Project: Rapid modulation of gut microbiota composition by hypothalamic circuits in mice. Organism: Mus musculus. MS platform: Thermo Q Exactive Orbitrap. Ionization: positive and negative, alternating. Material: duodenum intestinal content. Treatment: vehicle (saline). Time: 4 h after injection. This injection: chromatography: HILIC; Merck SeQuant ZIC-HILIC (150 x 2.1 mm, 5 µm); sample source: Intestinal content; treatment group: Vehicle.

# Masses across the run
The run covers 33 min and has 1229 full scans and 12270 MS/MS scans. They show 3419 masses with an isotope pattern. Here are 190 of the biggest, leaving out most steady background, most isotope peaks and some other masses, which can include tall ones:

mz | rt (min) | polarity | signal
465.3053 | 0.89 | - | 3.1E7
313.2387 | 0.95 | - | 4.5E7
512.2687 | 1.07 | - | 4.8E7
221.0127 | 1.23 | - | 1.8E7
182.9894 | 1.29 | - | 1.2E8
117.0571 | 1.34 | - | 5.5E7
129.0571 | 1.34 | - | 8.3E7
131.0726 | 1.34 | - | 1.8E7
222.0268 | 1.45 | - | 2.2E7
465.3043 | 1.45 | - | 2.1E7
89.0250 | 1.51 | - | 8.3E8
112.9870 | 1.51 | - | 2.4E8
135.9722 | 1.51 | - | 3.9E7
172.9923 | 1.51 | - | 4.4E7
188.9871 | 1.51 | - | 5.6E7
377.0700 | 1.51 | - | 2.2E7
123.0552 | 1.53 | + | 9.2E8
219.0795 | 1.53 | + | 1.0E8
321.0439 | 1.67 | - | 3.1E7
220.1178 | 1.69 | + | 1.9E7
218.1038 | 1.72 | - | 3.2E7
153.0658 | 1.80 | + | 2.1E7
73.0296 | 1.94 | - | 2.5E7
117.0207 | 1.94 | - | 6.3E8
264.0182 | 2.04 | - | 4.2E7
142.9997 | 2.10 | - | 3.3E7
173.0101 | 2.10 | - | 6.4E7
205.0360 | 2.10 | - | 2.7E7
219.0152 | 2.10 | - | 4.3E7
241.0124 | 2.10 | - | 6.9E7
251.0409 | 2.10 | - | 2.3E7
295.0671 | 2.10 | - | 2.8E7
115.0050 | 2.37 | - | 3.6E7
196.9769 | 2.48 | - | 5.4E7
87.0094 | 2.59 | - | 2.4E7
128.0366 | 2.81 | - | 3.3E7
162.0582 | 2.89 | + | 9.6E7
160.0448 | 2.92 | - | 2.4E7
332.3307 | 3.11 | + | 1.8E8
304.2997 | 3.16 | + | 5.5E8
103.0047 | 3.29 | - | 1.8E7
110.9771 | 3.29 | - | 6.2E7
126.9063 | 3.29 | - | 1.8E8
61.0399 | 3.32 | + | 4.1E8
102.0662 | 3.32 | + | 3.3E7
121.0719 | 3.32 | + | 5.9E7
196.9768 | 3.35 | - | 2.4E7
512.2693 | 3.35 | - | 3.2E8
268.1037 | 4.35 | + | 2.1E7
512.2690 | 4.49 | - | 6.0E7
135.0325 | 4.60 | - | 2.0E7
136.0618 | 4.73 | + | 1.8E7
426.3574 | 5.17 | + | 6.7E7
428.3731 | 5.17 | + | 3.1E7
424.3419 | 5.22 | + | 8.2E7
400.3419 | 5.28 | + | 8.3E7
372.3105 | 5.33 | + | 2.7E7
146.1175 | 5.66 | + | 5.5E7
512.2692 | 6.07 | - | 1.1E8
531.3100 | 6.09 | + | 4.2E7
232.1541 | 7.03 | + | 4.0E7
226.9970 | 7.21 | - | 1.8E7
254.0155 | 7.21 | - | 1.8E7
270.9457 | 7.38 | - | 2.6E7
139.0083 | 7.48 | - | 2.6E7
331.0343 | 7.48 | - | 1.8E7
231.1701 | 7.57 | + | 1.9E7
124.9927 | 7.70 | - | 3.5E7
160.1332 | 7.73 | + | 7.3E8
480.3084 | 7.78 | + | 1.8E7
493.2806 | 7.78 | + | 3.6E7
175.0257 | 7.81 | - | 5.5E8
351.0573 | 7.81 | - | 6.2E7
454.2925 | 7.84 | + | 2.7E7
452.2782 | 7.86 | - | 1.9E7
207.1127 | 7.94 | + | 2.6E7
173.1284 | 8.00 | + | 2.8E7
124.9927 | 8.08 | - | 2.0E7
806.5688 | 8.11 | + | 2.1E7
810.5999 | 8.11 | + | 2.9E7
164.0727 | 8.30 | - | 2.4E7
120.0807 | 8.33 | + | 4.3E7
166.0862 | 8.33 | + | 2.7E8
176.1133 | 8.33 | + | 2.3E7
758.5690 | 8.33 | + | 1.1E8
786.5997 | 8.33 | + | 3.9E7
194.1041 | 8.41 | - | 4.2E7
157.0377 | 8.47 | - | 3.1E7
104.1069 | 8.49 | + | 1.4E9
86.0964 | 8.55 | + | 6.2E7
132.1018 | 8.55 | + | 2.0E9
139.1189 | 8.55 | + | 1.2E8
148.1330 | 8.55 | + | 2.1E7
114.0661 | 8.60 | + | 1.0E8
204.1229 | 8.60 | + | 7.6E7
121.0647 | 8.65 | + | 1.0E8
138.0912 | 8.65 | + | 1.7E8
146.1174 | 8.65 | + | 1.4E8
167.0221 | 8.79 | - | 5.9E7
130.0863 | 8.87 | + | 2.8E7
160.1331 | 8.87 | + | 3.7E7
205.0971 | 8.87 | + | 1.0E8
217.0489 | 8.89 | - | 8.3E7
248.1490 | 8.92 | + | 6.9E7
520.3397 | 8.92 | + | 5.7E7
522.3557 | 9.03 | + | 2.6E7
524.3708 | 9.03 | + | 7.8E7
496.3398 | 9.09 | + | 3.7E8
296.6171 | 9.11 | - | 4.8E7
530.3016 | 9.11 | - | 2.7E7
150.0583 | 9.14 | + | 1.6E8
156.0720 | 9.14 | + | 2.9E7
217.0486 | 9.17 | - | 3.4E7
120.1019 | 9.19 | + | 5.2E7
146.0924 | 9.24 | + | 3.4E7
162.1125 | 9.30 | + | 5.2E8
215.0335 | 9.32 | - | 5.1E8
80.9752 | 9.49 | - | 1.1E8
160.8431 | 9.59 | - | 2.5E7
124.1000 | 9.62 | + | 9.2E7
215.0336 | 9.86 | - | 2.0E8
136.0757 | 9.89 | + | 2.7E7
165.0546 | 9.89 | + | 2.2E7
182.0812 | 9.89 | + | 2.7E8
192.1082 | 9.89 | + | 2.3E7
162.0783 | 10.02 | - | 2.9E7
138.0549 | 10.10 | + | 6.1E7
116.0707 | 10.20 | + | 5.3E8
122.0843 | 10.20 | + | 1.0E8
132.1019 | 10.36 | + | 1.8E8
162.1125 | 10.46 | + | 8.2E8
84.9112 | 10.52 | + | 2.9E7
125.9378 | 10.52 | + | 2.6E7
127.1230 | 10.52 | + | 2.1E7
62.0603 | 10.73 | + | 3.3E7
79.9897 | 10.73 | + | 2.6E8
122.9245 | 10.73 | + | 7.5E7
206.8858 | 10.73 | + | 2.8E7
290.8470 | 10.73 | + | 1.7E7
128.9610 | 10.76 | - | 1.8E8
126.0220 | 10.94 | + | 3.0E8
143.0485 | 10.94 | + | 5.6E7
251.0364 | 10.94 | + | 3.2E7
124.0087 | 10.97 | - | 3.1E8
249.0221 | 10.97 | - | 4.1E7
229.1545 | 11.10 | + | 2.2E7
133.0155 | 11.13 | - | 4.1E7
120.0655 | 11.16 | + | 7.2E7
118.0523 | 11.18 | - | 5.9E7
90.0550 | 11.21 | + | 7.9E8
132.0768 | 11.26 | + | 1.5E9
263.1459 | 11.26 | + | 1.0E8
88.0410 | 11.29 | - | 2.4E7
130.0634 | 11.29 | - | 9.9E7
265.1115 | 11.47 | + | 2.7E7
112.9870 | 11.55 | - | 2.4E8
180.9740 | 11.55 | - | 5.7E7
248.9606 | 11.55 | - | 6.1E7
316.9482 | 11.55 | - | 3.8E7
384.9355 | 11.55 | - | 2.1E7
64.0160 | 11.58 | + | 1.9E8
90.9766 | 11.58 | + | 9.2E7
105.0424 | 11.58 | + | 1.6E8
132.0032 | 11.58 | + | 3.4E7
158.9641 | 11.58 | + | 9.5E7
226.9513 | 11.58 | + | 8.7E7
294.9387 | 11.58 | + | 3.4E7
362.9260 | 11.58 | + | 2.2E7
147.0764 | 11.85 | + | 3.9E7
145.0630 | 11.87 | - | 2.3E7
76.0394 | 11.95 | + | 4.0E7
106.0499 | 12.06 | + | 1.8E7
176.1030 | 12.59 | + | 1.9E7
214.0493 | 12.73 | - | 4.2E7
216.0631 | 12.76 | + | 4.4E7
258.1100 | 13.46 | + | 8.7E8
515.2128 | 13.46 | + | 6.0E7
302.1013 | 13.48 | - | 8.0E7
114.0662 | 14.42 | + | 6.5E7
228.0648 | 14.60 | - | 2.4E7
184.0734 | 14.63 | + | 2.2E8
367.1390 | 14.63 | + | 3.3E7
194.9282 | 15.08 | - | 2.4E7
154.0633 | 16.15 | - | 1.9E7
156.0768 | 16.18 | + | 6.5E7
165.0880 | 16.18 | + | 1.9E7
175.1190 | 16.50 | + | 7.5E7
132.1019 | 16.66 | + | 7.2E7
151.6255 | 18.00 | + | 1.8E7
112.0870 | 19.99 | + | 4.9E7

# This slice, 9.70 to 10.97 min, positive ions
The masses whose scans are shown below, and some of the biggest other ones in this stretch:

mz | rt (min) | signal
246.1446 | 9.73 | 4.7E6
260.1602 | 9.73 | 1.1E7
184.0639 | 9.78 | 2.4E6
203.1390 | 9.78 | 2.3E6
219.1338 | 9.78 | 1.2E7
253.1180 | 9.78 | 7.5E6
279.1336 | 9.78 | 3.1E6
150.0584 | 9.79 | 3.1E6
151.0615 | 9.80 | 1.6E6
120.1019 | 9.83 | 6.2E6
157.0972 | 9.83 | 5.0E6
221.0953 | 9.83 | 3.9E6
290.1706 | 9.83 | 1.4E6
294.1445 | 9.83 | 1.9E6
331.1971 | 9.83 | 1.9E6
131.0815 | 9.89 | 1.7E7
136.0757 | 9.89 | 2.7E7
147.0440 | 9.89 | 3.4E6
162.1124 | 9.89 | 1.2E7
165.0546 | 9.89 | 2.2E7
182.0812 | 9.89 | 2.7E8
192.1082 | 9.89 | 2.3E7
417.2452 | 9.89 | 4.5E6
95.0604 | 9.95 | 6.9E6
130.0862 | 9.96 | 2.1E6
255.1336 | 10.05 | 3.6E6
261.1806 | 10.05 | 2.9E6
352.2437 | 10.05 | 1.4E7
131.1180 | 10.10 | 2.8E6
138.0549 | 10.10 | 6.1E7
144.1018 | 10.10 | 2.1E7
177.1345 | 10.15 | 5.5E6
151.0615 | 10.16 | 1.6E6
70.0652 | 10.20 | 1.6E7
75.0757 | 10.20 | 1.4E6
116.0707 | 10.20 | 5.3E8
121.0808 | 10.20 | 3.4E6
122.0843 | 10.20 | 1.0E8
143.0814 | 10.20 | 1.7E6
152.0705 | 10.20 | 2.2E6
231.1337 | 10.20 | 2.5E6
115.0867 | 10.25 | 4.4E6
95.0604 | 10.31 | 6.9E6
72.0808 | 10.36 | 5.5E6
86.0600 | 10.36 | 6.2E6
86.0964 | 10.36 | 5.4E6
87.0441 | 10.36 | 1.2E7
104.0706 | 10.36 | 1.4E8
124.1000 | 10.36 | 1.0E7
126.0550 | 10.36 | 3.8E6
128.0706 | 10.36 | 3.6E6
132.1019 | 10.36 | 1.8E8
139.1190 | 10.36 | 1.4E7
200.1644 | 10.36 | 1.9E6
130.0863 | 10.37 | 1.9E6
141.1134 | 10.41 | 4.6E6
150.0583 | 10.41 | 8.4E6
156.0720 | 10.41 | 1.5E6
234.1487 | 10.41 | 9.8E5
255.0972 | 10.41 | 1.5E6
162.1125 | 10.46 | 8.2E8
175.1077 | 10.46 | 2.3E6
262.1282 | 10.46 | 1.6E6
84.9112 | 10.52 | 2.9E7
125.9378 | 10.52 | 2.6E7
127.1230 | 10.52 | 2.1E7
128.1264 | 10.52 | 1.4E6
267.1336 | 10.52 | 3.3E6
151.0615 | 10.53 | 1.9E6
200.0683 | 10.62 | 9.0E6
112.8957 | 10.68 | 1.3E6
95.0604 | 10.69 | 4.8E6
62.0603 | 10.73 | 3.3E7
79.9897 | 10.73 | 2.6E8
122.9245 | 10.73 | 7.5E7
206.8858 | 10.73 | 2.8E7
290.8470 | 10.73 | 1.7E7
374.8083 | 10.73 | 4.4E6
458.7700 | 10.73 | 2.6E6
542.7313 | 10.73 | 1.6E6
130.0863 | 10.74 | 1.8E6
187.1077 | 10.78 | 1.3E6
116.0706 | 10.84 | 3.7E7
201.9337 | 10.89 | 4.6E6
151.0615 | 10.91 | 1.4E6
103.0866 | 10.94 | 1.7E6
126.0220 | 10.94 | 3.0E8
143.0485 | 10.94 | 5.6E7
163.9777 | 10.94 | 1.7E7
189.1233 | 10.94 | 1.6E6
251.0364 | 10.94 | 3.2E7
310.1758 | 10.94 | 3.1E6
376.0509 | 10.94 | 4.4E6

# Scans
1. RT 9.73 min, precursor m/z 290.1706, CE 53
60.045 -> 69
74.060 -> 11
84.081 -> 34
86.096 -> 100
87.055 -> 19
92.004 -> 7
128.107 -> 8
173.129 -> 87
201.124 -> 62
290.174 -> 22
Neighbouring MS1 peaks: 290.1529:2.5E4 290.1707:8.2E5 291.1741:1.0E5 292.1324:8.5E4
Likely formula C12H23N3O5 ([M+H]+, ion C12H24N3O5+). Estimated probability 0.95.
Fragment ions:
- 60.045 C2H6NO+
- 74.060 C3H8NO+
- 84.081 C5H10N+
- 86.096 C5H12N+
- 87.055 C3H7N2O+
- 128.107 C7H14NO+
- 173.129 C8H17N2O2+
- 201.124 C9H17N2O3+ (loss of C3H7NO2)
- 290.174 precursor
Candidates for C12H23N3O5 [M+H]+, with the chance of each:
- 7% Ser-Ile-Ala, CCC(C)C(NC(=O)C(N)CO)C(=O)NC(C)C(=O)O
- 5% Leu-Ser-Ala, CC(C)CC(N)C(=O)NC(CO)C(=O)NC(C)C(=O)O
- 5% Ser-Leu-Ala, CC(C)CC(NC(=O)C(N)CO)C(=O)NC(C)C(=O)O
- 83% not listed

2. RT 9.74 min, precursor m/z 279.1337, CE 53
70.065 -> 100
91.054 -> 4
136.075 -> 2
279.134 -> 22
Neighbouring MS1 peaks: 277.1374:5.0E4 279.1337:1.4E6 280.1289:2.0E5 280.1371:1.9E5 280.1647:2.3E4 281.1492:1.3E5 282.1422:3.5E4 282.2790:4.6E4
Likely formula C14H18N2O4 ([M+H]+, ion C14H19N2O4+). Estimated probability 0.99. Likely class: Carboxylic acids and derivatives.
Fragment ions:
- 70.065 C4H8N+
- 91.054 C7H7+
- 279.134 precursor
Candidates for C14H18N2O4 [M+H]+, with the chance of each:
- 46% prolyltyrosine, O=C(O)C(Cc1ccc(O)cc1)NC(=O)C1CCCN1
- 54% not listed

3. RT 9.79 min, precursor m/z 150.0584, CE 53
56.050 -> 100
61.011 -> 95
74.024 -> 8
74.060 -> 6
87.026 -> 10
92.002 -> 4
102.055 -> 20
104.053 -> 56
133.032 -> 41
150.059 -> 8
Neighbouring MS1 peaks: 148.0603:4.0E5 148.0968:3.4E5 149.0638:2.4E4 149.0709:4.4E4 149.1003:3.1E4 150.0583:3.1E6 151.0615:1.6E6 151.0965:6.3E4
[M+H]+, C5H11NO2S, CSCCC(N)C(=O)O, Methionine [level 2]. Compound class: Carboxylic acids and derivatives.
Fragment ions:
- 56.050 C3H6N+ (loss of C2H6O2S)
- 61.011 C2H5S+ (loss of C3H7NO2)
- 74.024 C2H4NO2+ (loss of C3H8S)
- 74.060 C3H8NO+ (loss of C2H4OS)
- 87.026 C4H7S+ (loss of CH5NO2)
- 102.055 C4H8NO2+ (loss of CH4S)
- 104.053 C4H10NS+ (loss of CH2O2)
- 133.032 C5H9O2S+ (loss of NH3)
- 150.059 precursor

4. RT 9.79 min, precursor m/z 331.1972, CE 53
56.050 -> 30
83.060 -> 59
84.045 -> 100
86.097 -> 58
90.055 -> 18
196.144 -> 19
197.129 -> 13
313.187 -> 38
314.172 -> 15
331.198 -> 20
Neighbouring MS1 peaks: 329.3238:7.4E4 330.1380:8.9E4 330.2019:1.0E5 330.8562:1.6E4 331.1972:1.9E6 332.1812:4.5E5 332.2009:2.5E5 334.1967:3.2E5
Likely formula C14H26N4O5 ([M+H]+, ion C14H27N4O5+). Estimated probability 0.98.
Fragment ions:
- 56.050 C3H6N+
- 83.060 C4H7N2+
- 84.045 C4H6NO+
- 86.097 C5H12N+
- 90.055 C3H8NO2+
- 196.144 C10H18N3O+
- 197.129 C10H17N2O2+
- 313.187 C14H25N4O4+ (loss of H2O)
- 314.172 C14H24N3O5+ (loss of NH3)
- 331.198 precursor
Candidates for C14H26N4O5 [M+H]+, with the chance of each:
- 16% Gln-Leu-Ala, CC(C)CC(NC(=O)C(N)CCC(N)=O)C(=O)NC(C)C(=O)O
- 6% Gln-Ile-Ala, CCC(C)C(NC(=O)C(N)CCC(N)=O)C(=O)NC(C)C(=O)O
- 78% not listed

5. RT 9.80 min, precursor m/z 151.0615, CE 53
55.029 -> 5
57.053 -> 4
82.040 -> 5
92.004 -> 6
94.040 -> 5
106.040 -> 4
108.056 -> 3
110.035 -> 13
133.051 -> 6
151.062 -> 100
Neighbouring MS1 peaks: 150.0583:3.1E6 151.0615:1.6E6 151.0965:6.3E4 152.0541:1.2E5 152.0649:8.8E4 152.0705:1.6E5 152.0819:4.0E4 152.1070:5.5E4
Ion formula C6H7N4O+; adduct and structure open. Estimated probability 1.00. Likely class: Imidazopyrimidines.
Fragment ions:
- 55.029 C2H3N2+ (loss of C4H4N2O)
- 82.040 C3H4N3+ (loss of C3H3NO)
- 94.040 C4H4N3+ (loss of C2H3NO)
- 106.040 C5H4N3+ (loss of CH3NO)
- 108.056 C5H6N3+ (loss of HNCO)
- 110.035 C4H4N3O+ (loss of C2H3N)
- 133.051 C6H5N4+ (loss of H2O)
- 151.062 precursor

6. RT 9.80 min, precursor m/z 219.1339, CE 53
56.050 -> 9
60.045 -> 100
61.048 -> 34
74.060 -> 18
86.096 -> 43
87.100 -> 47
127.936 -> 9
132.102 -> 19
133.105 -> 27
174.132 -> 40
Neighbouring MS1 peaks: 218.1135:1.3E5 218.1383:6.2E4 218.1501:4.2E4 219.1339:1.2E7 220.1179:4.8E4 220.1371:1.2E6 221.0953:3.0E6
Likely formula C9H18N2O4 ([M+H]+, ion C9H19N2O4+). Estimated probability 0.98. Likely class: Carboxylic acids and derivatives.
Fragment ions:
- 56.050 C3H6N+
- 60.045 C2H6NO+
- 74.060 C3H8NO+
- 86.096 C5H12N+
- 132.102 C6H14NO2+ (loss of C3H5NO2)
Candidates for C9H18N2O4 [M+H]+, with the chance of each:
- 17% Serylleucine, CC(C)CC(NC(=O)C(N)CO)C(=O)O
- 83% not listed

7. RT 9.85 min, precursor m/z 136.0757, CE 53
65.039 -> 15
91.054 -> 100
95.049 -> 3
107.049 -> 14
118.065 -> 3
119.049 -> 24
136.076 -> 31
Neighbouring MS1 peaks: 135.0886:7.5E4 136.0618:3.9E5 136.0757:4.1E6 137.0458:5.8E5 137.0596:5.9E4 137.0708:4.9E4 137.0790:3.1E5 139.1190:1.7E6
Ion formula C8H10NO+; adduct and structure open. Estimated probability 1.00. Likely class: Phenols. Possibly formed in the source.
Fragment ions:
- 65.039 C5H5+ (loss of C3H5NO)
- 91.054 C7H7+ (loss of CH3NO)
- 107.049 C7H7O+ (loss of CH3N)
- 119.049 C8H7O+ (loss of NH3)
- 136.076 precursor

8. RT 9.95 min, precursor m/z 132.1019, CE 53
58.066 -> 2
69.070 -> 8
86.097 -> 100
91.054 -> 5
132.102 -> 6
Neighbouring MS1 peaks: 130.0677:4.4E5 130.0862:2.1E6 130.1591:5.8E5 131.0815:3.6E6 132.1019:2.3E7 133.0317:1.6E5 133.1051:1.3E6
Likely formula C6H13NO2 ([M+H]+, ion C6H14NO2+). Estimated probability 0.99. Likely class: Carboxylic acids and derivatives.
Fragment ions:
- 69.070 C5H9+ (loss of CH5NO2)
- 86.097 C5H12N+ (loss of CH2O2)
- 132.102 precursor
Candidates for C6H13NO2 [M+H]+, with the chance of each:
- 9% Leucine, CC(C)CC(N)C(=O)O
- 5% Isoleucine, CCC(C)C(N)C(=O)O
- 4% Norleucine, CCCCC(N)C(=O)O
- 82% not listed

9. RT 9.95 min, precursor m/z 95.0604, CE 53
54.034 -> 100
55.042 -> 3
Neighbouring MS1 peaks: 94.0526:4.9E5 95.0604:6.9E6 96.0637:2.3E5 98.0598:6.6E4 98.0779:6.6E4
Ion formula C5H7N2+; adduct and structure open. Estimated probability 1.00.
Fragment ions:
- 54.034 C3H4N+ (loss of C2H3N)

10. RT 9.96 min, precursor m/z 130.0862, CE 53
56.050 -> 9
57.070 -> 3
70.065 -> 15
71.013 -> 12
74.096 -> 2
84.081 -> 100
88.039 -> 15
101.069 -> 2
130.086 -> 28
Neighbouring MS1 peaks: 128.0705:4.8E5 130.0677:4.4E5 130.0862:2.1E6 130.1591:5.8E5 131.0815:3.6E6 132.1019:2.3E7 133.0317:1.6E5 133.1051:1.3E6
Likely formula C6H11NO2 ([M+H]+, ion C6H12NO2+). Estimated probability 0.99. Likely class: Carboxylic acids and derivatives.
Fragment ions:
- 56.050 C3H6N+ (loss of C3H6O2)
- 70.065 C4H8N+ (loss of C2H4O2)
- 71.013 C3H3O2+ (loss of C3H9N)
- 84.081 C5H10N+ (loss of CH2O2)
- 88.039 C3H6NO2+ (loss of C3H6)
- 130.086 precursor
Candidates for C6H11NO2 [M+H]+, with the chance of each:
- 34% Pipecolic acid, O=C(O)C1CCCCN1
- 4% 2-iminohexanoic acid, CCCCC(=N)C(=O)O
- 62% not listed

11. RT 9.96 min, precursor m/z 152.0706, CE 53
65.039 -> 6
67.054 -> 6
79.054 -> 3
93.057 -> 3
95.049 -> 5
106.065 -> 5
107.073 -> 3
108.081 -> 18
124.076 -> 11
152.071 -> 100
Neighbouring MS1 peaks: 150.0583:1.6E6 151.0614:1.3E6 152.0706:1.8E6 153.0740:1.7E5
Ion formula C8H10NO2+; adduct and structure open. Estimated probability 1.00. Likely class: Pyridines and derivatives.
Fragment ions:
- 65.039 C5H5+ (loss of C3H5NO2)
- 67.054 C5H7+ (loss of C3H3NO2)
- 79.054 C6H7+ (loss of C2H3NO2)
- 93.057 C6H7N+•
- 95.049 C6H7O+ (loss of C2H3NO)
- 106.065 C7H8N+ (loss of CH2O2)
- 107.073 C7H9N+•
- 108.081 C7H10N+ (loss of CO2)
- 124.076 C7H10NO+ (loss of CO)
- 152.071 precursor
Candidates, with the chance of each:
- 17% 2,6-dimethylpyridine-4-carboxylic acid, Cc1cc(C(=O)O)cc(C)n1 as [M+H]+
- 5% 1,5-dimethylpyridin-1-ium-3-carboxylic acid, Cc1cc(C(=O)O)c[n+](C)c1 as [M]+
- 78% not listed

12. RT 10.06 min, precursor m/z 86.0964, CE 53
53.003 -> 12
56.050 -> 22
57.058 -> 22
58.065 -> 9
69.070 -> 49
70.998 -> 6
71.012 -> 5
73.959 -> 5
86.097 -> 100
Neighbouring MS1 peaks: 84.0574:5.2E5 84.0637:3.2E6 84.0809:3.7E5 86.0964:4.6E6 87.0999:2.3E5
Elutes with scan 8, whose fragments include this mass, so it may be a piece formed before the scan. From this scan alone: Ion formula C5H12N+; adduct and structure open. Estimated probability 1.00.
Fragment ions:
- 56.050 C3H6N+ (loss of C2H6)
- 58.065 C3H8N+ (loss of C2H4)
- 69.070 C5H9+ (loss of NH3)
- 86.097 precursor

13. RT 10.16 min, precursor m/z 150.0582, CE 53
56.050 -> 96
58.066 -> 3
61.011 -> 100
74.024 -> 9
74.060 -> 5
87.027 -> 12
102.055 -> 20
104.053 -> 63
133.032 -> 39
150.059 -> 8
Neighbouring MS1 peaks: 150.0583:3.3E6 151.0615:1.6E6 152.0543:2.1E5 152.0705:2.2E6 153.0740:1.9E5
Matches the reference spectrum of Methionine. Formula C5H11NO2S, ion [M+H]+, structure CSCCC(N)C(=O)O. Stereochemistry is not determined. (Organic acids and derivatives > Carboxylic acids and derivatives).
Fragment ions:
- 56.050 C3H6N+ (loss of C2H6O2S)
- 61.011 C2H5S+ (loss of C3H7NO2)
- 74.024 C2H4NO2+ (loss of C3H8S)
- 74.060 C3H8NO+ (loss of C2H4OS)
- 87.027 C4H7S+ (loss of CH5NO2)
- 102.055 C4H8NO2+ (loss of CH4S)
- 104.053 C4H10NS+ (loss of CH2O2)
- 133.032 C5H9O2S+ (loss of NH3)
- 150.059 precursor

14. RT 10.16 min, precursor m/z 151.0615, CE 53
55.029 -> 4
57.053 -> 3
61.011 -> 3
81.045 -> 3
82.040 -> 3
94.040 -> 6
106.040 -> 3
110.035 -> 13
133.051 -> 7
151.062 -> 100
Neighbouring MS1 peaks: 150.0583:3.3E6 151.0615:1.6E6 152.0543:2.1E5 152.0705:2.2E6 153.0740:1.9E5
Ion formula C6H7N4O+; adduct and structure open. Estimated probability 1.00. Likely class: Imidazopyrimidines.
Fragment ions:
- 55.029 C2H3N2+ (loss of C4H4N2O)
- 81.045 C4H5N2+ (loss of C2H2N2O)
- 82.040 C3H4N3+ (loss of C3H3NO)
- 94.040 C4H4N3+ (loss of C2H3NO)
- 106.040 C5H4N3+ (loss of CH3NO)
- 110.035 C4H4N3O+ (loss of C2H3N)
- 133.051 C6H5N4+ (loss of H2O)
- 151.062 precursor

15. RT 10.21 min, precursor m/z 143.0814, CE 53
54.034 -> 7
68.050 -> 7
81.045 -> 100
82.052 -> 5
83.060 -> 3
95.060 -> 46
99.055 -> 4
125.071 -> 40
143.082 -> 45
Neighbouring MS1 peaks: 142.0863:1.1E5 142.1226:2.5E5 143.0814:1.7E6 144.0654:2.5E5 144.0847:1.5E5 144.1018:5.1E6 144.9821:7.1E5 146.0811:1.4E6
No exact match. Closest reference: Histidinol, NC(CO)Cc1cnc[nH]1 ([M+H]+ 142.0975), shifted by +0.9840 (+O -HN). Formula C6H10N2O2, [M+H]+. Likely change: NH replaced by O (such as amide to acid).
Fragment ions:
- 54.034 C3H4N+ (loss of C3H7NO2)
- 68.050 C4H6N+ (loss of C2H5NO2)
- 81.045 C4H5N2+ (loss of C2H6O2)
- 83.060 C4H7N2+ (loss of C2H4O2)
- 95.060 C5H7N2+ (loss of CH4O2)
- 99.055 C4H7N2O+ (loss of C2H4O)
- 125.071 C6H9N2O+ (loss of H2O)
- 143.082 precursor

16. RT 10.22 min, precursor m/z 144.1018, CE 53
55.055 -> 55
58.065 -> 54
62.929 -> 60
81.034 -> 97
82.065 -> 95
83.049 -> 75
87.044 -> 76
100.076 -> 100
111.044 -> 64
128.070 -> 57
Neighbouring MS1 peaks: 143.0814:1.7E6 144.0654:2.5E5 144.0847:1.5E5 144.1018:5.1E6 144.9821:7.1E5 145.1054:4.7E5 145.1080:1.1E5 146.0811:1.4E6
Ion formula C7H14NO2+; adduct and structure open. Estimated probability 0.93.
Fragment ions:
- 55.055 C4H7+ (loss of C3H7NO2)
- 58.065 C3H8N+ (loss of C4H6O2)
- 81.034 C5H5O+
- 82.065 C5H8N+ (loss of C2H6O2)
- 83.049 C5H7O+ (loss of C2H7NO)
- 87.044 C4H7O2+ (loss of C3H7N)
- 100.076 C5H10NO+ (loss of C2H4O)
- 128.070 C6H10NO2+ (loss of CH4)

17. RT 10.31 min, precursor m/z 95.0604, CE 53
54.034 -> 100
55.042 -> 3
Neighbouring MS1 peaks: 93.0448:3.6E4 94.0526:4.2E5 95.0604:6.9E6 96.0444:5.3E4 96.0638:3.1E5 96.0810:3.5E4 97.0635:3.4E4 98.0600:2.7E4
Ion formula C5H7N2+; adduct and structure open. Possibly formed in the source. Estimated probability 1.00.
Fragment ions:
- 54.034 C3H4N+ (loss of C2H3N)

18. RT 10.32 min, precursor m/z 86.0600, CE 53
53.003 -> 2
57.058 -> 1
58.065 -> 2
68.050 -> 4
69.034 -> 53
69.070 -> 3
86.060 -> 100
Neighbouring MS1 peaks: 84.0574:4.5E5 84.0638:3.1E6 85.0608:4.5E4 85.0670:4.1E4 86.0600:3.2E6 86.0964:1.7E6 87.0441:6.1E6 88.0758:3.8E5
Ion formula C4H8NO+; adduct and structure open. Possibly formed in the source. Estimated probability 1.00.
Fragment ions:
- 68.050 C4H6N+ (loss of H2O)
- 69.034 C4H5O+ (loss of NH3)
- 86.060 precursor

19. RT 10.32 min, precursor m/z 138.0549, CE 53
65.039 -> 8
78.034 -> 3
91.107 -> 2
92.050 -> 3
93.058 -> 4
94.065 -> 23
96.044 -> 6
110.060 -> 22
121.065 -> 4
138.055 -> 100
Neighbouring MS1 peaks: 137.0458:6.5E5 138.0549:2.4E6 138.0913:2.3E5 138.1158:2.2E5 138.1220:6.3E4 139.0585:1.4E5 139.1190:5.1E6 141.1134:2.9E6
Ion formula C7H8NO2+; adduct and structure open. Estimated probability 1.00. Likely class: Pyridines and derivatives.
Fragment ions:
- 65.039 C5H5+ (loss of C2H3NO2)
- 78.034 C5H4N+ (loss of C2H4O2)
- 92.050 C6H6N+ (loss of CH2O2)
- 93.058 C6H7N+•
- 94.065 C6H8N+ (loss of CO2)
- 96.044 C5H6NO+ (loss of C2H2O)
- 110.060 C6H8NO+ (loss of CO)
- 138.055 precursor

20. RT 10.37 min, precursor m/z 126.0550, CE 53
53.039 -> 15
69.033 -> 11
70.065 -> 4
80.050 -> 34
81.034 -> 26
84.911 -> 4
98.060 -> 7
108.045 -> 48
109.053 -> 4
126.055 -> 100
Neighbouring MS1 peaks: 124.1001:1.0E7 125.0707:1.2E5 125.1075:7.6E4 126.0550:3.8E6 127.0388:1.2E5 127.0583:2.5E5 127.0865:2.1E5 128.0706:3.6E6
Likely formula C6H7NO2 ([M+H]+, ion C6H8NO2+). Estimated probability 0.96.
Fragment ions:
- 53.039 C4H5+ (loss of C2H3NO2)
- 69.033 C4H5O+ (loss of C2H3NO)
- 70.065 C4H8N+ (loss of C2O2)
- 80.050 C5H6N+ (loss of CH2O2)
- 81.034 C5H5O+ (loss of CH3NO)
- 98.060 C5H8NO+ (loss of CO)
- 108.045 C6H6NO+ (loss of H2O)
- 126.055 precursor
Candidates for C6H7NO2 [M+H]+, with the chance of each:
- 6% 4-Aminocatechol, Nc1ccc(O)c(O)c1
- 4% 3-aminobenzene-1,2-diol, Nc1cccc(O)c1O
- 90% not listed

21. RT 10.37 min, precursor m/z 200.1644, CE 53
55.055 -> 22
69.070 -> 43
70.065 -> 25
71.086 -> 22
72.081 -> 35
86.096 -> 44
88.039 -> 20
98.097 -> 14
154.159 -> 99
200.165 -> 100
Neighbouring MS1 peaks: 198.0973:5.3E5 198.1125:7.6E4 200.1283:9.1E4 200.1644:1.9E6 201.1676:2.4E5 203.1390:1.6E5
Likely formula C11H21NO2 ([M+H]+, ion C11H22NO2+). Estimated probability 0.72.
Fragment ions:
- 55.055 C4H7+
- 69.070 C5H9+
- 70.065 C4H8N+
- 71.086 C5H11+
- 72.081 C4H10N+
- 86.096 C5H12N+
- 88.039 C3H6NO2+
- 98.097 C6H12N+
- 154.159 C10H20N+ (loss of CH2O2)
- 200.165 precursor

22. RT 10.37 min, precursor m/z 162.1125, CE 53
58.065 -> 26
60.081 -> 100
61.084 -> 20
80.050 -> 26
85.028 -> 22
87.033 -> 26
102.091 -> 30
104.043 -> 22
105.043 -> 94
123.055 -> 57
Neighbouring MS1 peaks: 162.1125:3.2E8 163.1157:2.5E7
Ion formula C7H16NO3+; adduct and structure open. Estimated probability 1.00. Likely class: Organonitrogen compounds.
Fragment ions:
- 58.065 C3H8N+
- 60.081 C3H10N+
- 80.050 C5H6N+
- 85.028 C4H5O2+
- 102.091 C5H12NO+ (loss of C2H4O2)

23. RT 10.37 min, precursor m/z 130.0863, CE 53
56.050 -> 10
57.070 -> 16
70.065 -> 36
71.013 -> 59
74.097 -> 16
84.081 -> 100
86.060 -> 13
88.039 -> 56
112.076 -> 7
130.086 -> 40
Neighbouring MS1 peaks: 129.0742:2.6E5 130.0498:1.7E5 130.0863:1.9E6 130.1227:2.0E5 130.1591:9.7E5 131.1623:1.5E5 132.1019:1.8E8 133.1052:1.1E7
Likely formula C6H11NO2 ([M+H]+, ion C6H12NO2+). Estimated probability 0.98. Likely class: Carboxylic acids and derivatives.
Fragment ions:
- 56.050 C3H6N+ (loss of C3H6O2)
- 57.070 C4H9+ (loss of C2H3NO2)
- 70.065 C4H8N+ (loss of C2H4O2)
- 71.013 C3H3O2+ (loss of C3H9N)
- 74.097 C4H12N+ (loss of C2O2)
- 84.081 C5H10N+ (loss of CH2O2)
- 86.060 C4H8NO+ (loss of C2H4O)
- 88.039 C3H6NO2+ (loss of C3H6)
- 112.076 C6H10NO+ (loss of H2O)
- 130.086 precursor
Candidates for C6H11NO2 [M+H]+, with the chance of each:
- 33% Pipecolic acid, O=C(O)C1CCCCN1
- 4% 2-iminohexanoic acid, CCCCC(=N)C(=O)O
- 63% not listed

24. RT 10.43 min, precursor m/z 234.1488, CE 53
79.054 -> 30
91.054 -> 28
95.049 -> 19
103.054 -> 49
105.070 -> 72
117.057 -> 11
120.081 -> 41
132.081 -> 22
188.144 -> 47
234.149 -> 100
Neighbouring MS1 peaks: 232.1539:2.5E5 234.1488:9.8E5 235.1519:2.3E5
Ion formula C14H20NO2+; adduct and structure open. Estimated probability 1.00.
Fragment ions:
- 79.054 C6H7+
- 91.054 C7H7+
- 95.049 C6H7O+
- 103.054 C8H7+
- 105.070 C8H9+
- 117.057 C8H7N+•
- 120.081 C8H10N+
- 132.081 C9H10N+
- 188.144 C13H18N+ (loss of CH2O2)
- 234.149 precursor

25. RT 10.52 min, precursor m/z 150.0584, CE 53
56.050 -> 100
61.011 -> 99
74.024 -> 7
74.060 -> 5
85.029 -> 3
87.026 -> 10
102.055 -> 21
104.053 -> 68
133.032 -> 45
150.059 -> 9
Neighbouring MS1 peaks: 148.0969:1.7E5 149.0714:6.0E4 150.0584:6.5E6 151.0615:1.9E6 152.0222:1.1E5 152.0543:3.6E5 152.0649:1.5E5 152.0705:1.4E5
Level 2: Methionine | C5H11NO2S | [M+H]+ | CSCCC(N)C(=O)O Stereochemistry is not determined. Class: Carboxylic acids and derivatives.
Fragment ions:
- 56.050 C3H6N+ (loss of C2H6O2S)
- 61.011 C2H5S+ (loss of C3H7NO2)
- 74.024 C2H4NO2+ (loss of C3H8S)
- 74.060 C3H8NO+ (loss of C2H4OS)
- 85.029 C4H5O2+
- 87.026 C4H7S+ (loss of CH5NO2)
- 102.055 C4H8NO2+ (loss of CH4S)
- 104.053 C4H10NS+ (loss of CH2O2)
- 133.032 C5H9O2S+ (loss of NH3)
- 150.059 precursor

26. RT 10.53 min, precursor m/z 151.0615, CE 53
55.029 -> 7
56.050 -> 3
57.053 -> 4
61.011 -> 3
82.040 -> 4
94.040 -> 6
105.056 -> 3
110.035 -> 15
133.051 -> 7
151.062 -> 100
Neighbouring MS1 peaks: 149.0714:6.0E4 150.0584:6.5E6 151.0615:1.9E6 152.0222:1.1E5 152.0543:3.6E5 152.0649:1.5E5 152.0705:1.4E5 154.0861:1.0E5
Ion formula C6H7N4O+; adduct and structure open. Estimated probability 1.00. Likely class: Imidazopyrimidines.
Fragment ions:
- 55.029 C2H3N2+ (loss of C4H4N2O)
- 56.050 C3H6N+ (loss of C3HN3O)
- 82.040 C3H4N3+ (loss of C3H3NO)
- 94.040 C4H4N3+ (loss of C2H3NO)
- 110.035 C4H4N3O+ (loss of C2H3N)
- 133.051 C6H5N4+ (loss of H2O)
- 151.062 precursor

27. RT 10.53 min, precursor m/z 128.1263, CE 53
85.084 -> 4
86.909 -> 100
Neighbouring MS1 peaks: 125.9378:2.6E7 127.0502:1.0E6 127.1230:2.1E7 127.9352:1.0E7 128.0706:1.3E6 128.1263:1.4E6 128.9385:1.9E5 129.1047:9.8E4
Ion formula probably C7H15N2+. What was isolated is the M+1 isotope of that ion. The spectrum may be mixed.

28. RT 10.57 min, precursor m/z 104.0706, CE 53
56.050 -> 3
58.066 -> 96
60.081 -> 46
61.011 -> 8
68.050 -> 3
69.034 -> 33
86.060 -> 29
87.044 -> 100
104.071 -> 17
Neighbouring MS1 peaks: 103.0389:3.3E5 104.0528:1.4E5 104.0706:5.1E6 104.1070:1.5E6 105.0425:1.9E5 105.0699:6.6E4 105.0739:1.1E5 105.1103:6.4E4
Likely formula C4H9NO2 ([M+H]+, ion C4H10NO2+). Estimated probability 0.88.
Fragment ions:
- 58.066 C3H8N+ (loss of CH2O2)
- 60.081 C3H10N+ (loss of CO2)
- 69.034 C4H5O+ (loss of H2O + NH3)
- 86.060 C4H8NO+ (loss of H2O)
- 87.044 C4H7O2+ (loss of NH3)
- 104.071 precursor

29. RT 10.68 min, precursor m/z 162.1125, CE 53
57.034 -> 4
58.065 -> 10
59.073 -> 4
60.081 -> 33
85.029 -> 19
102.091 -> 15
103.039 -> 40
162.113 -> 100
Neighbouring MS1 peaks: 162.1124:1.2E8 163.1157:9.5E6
Ion formula C7H16NO3+; adduct and structure open. Estimated probability 1.00. Likely class: Organonitrogen compounds.
Fragment ions:
- 57.034 C3H5O+
- 58.065 C3H8N+
- 60.081 C3H10N+
- 85.029 C4H5O2+
- 102.091 C5H12NO+ (loss of C2H4O2)
- 103.039 C4H7O3+ (loss of C3H9N)
- 162.113 precursor

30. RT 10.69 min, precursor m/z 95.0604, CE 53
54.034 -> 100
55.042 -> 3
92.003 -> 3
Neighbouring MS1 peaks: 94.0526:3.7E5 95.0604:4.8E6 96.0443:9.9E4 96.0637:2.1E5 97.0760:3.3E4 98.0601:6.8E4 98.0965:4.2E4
Ion formula C5H7N2+; adduct and structure open. Estimated probability 1.00.
Fragment ions:
- 54.034 C3H4N+ (loss of C2H3N)

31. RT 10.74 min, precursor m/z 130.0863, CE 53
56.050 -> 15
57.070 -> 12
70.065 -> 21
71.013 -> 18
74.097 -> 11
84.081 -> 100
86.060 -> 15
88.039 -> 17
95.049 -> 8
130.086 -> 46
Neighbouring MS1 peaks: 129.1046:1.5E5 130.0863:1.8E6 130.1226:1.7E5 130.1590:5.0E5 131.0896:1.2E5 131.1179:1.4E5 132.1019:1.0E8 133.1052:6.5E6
Likely formula C6H11NO2 ([M+H]+, ion C6H12NO2+). Estimated probability 0.96. Likely class: Carboxylic acids and derivatives.
Fragment ions:
- 56.050 C3H6N+ (loss of C3H6O2)
- 57.070 C4H9+ (loss of C2H3NO2)
- 70.065 C4H8N+ (loss of C2H4O2)
- 71.013 C3H3O2+ (loss of C3H9N)
- 74.097 C4H12N+ (loss of C2O2)
- 84.081 C5H10N+ (loss of CH2O2)
- 86.060 C4H8NO+ (loss of C2H4O)
- 88.039 C3H6NO2+ (loss of C3H6)
- 95.049 C6H7O+ (loss of H2O + NH3)
- 130.086 precursor
Candidates for C6H11NO2 [M+H]+, with the chance of each:
- 33% Pipecolic acid, O=C(O)C1CCCCN1
- 4% 2-iminohexanoic acid, CCCCC(=N)C(=O)O
- 63% not listed

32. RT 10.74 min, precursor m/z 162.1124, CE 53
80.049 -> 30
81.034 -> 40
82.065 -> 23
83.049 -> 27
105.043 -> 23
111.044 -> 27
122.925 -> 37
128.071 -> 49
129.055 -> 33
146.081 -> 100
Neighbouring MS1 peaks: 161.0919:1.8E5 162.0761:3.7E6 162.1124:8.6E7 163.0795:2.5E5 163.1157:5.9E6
Ion formula C7H16NO3+; adduct and structure open. Estimated probability 0.96.
Fragment ions:
- 80.049 C5H6N+
- 81.034 C5H5O+
- 82.065 C5H8N+
- 83.049 C5H7O+
- 128.071 C6H10NO2+
- 146.081 C6H12NO3+ (loss of CH4)

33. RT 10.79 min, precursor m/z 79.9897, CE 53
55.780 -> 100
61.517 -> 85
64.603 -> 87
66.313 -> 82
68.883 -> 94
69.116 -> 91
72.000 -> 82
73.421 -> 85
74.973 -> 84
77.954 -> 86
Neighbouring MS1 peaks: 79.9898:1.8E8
Reads as inorganic or metal-containing ion. Estimated probability 0.65.

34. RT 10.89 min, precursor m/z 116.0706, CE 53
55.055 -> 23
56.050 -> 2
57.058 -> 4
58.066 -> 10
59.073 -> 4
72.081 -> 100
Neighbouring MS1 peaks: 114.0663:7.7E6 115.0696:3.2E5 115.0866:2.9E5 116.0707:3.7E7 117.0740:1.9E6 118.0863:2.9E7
Ion formula C5H10NO2+; adduct and structure open. Estimated probability 1.00.
Fragment ions:
- 55.055 C4H7+ (loss of CH3NO2)
- 58.066 C3H8N+ (loss of C2H2O2)
- 72.081 C4H10N+ (loss of CO2)

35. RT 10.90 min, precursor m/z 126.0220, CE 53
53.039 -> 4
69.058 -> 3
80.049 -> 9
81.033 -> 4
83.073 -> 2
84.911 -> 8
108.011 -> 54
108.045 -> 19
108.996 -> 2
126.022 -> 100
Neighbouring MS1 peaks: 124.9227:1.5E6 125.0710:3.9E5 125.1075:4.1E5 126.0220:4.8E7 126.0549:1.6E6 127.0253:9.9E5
Ion formula C2H8NO3S+; adduct and structure open. Estimated probability 1.00. Likely class: Organic sulfonic acids and derivatives. Possibly formed in the source.
Fragment ions:
- 108.011 C2H6NO2S+ (loss of H2O)
- 108.996 C2H5O3S+ (loss of NH3)
- 126.022 precursor

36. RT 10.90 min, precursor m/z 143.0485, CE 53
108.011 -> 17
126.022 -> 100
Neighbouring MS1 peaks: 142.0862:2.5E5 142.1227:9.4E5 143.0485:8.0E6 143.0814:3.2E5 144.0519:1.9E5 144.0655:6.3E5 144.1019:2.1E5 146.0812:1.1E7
Likely Taurine, NCCS(=O)(=O)O (C2H7NO3S, [M+NH4]+). Estimated probability 0.77.
Fragment ions:
- 108.011 C2H6NO2S+ (loss of H2O + NH3)
- 126.022 C2H8NO3S+ (loss of NH3)
Candidates for C2H7NO3S [M+NH4]+, with the chance of each:
- 77% Taurine, NCCS(=O)(=O)O
- 23% not listed

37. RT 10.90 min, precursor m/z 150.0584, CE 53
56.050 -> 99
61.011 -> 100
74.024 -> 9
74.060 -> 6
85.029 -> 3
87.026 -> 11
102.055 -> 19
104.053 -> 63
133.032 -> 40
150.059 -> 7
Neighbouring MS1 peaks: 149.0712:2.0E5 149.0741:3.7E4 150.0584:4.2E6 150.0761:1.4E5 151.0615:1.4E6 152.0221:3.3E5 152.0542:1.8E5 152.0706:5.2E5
[M+H]+ of Methionine (C5H11NO2S); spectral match. C(CSC)C(N)C(=O)O. Belongs to Carboxylic acids and derivatives.
Fragment ions:
- 56.050 C3H6N+ (loss of C2H6O2S)
- 61.011 C2H5S+ (loss of C3H7NO2)
- 74.024 C2H4NO2+ (loss of C3H8S)
- 74.060 C3H8NO+ (loss of C2H4OS)
- 85.029 C4H5O2+
- 87.026 C4H7S+ (loss of CH5NO2)
- 102.055 C4H8NO2+ (loss of CH4S)
- 104.053 C4H10NS+ (loss of CH2O2)
- 133.032 C5H9O2S+ (loss of NH3)
- 150.059 precursor

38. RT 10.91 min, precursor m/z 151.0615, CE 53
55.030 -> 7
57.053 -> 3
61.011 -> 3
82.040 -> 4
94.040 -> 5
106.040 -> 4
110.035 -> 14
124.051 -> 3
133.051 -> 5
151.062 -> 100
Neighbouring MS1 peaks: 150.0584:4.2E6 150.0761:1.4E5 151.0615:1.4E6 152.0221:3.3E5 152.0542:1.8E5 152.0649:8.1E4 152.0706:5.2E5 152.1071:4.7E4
Ion formula C6H7N4O+; adduct and structure open. Estimated probability 1.00. Likely class: Imidazopyrimidines.
Fragment ions:
- 55.030 C2H3N2+ (loss of C4H4N2O)
- 82.040 C3H4N3+ (loss of C3H3NO)
- 94.040 C4H4N3+ (loss of C2H3NO)
- 106.040 C5H4N3+ (loss of CH3NO)
- 110.035 C4H4N3O+ (loss of C2H3N)
- 124.051 C5H6N3O+ (loss of HCN)
- 133.051 C6H5N4+ (loss of H2O)
- 151.062 precursor

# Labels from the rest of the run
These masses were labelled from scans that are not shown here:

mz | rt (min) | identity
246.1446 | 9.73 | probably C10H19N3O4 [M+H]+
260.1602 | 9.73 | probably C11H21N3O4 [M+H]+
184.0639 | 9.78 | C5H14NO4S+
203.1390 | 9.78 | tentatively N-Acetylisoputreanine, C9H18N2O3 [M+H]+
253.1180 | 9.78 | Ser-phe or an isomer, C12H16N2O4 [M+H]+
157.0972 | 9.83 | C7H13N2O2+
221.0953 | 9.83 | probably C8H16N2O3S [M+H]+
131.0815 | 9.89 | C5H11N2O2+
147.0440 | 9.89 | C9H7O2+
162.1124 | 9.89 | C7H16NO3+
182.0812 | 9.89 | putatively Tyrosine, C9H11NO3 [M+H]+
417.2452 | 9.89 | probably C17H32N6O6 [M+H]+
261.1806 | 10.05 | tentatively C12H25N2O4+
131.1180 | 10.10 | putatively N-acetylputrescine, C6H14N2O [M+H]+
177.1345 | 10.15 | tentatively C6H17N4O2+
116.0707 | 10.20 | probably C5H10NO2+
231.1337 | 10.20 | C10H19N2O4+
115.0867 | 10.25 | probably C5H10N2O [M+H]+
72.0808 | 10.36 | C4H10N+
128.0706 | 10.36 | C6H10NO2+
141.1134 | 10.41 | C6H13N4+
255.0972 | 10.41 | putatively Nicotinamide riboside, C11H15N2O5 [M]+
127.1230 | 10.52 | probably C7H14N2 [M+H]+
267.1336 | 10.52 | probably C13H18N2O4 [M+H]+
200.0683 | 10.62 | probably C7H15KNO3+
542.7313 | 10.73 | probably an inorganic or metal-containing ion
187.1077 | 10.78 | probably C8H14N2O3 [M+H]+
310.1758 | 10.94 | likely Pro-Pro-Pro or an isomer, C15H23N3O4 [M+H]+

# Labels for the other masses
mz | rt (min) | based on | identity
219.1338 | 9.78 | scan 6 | probably C9H18N2O4 [M+H]+
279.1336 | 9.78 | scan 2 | probably C14H18N2O4 [M+H]+
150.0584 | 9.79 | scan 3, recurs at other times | putatively Methionine, C5H11NO2S [M+H]+ (perhaps background, or a peak's tail)
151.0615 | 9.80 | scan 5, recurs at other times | C6H7N4O+ (perhaps background, or a peak's tail)
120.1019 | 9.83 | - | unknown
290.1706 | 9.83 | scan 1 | probably C12H23N3O5 [M+H]+
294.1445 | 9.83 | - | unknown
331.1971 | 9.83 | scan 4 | probably C14H26N4O5 [M+H]+
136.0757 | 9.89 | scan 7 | C8H10NO+
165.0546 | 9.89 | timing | probably [M+H-NH3]+ of the molecule that gives 182.0812 (putatively Tyrosine)
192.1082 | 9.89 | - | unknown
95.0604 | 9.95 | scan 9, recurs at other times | C5H7N2+ (perhaps background, or a peak's tail)
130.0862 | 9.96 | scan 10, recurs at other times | probably C6H11NO2 [M+H]+ (perhaps background, or a peak's tail)
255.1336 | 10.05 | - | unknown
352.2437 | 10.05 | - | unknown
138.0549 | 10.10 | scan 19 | C7H8NO2+
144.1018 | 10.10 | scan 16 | C7H14NO2+
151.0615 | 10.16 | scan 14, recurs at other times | C6H7N4O+ (perhaps background, or a peak's tail)
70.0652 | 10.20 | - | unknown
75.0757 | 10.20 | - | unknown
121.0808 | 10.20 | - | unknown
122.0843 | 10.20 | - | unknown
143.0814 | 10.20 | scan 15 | probably C6H10N2O2 [M+H]+
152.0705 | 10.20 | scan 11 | C8H10NO2+
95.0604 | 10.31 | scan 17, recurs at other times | C5H7N2+ (perhaps background, or a peak's tail)
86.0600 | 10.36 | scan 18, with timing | probably [M+H-H2O]+ of the molecule that gives 104.0706 (C4H9NO2)
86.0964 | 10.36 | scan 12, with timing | C5H12N+, probably an in-source fragment of the molecule that gives 132.1019 (C6H13NO2)
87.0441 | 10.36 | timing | probably [M+H-NH3]+ of the molecule that gives 104.0706 (C4H9NO2)
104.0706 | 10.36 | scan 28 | probably C4H9NO2 [M+H]+
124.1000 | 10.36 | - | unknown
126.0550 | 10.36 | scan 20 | probably C6H7NO2 [M+H]+
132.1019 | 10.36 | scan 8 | probably C6H13NO2 [M+H]+
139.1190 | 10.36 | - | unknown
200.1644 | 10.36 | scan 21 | probably C11H21NO2 [M+H]+
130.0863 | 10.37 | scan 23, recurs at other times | probably C6H11NO2 [M+H]+ (perhaps background, or a peak's tail)
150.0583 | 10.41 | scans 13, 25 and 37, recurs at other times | putatively Methionine, C5H11NO2S [M+H]+ (perhaps background, or a peak's tail)
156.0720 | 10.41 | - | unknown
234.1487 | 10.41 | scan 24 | C14H20NO2+
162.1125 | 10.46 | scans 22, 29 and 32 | C7H16NO3+
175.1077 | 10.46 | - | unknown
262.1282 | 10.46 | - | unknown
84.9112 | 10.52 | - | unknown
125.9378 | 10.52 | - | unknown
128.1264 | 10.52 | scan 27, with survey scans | probably an isotope peak of 127.1230
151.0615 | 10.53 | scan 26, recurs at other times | C6H7N4O+ (perhaps background, or a peak's tail)
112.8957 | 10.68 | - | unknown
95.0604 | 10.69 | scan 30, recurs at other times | C5H7N2+ (perhaps background, or a peak's tail)
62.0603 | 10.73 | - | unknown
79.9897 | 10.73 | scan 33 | probably an inorganic or metal-containing ion
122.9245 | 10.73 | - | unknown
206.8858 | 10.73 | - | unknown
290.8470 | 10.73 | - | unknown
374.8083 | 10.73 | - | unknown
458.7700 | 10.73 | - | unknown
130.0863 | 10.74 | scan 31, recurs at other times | probably C6H11NO2 [M+H]+ (perhaps background, or a peak's tail)
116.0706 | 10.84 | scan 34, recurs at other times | C5H10NO2+ (perhaps background, or a peak's tail)
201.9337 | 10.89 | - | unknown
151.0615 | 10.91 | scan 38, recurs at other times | C6H7N4O+ (perhaps background, or a peak's tail)
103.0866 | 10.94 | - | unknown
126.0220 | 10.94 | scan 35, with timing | probably [M+H]+ of the molecule that gives 143.0485 (likely Taurine)
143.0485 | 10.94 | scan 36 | likely Taurine, C2H7NO3S [M+NH4]+
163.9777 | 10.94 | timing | probably [M+K]+ of the molecule that gives 143.0485 (likely Taurine)
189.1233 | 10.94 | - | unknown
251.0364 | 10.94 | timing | probably [2M+H]+ of the molecule that gives 143.0485 (likely Taurine)
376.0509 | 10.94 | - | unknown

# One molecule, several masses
- At 9.89 min, 2 masses probably come from one molecule, putatively Tyrosine (C9H11NO3): 182.0812 [M+H]+ and 165.0546 [M+H-NH3]+.
- At 10.36 min, 2 masses probably come from one molecule, C6H13NO2: 132.1019 [M+H]+ and 86.0964 fragment.
- At 10.36 min, 3 masses probably come from one molecule, C4H9NO2: 104.0706 [M+H]+, 86.0600 [M+H-H2O]+ and 87.0441 [M+H-NH3]+.
- At 10.94 min, 4 masses probably come from one molecule, likely Taurine (C2H7NO3S): 143.0485 [M+NH4]+, 126.0220 [M+H]+, 163.9777 [M+K]+ and 251.0364 [2M+H]+.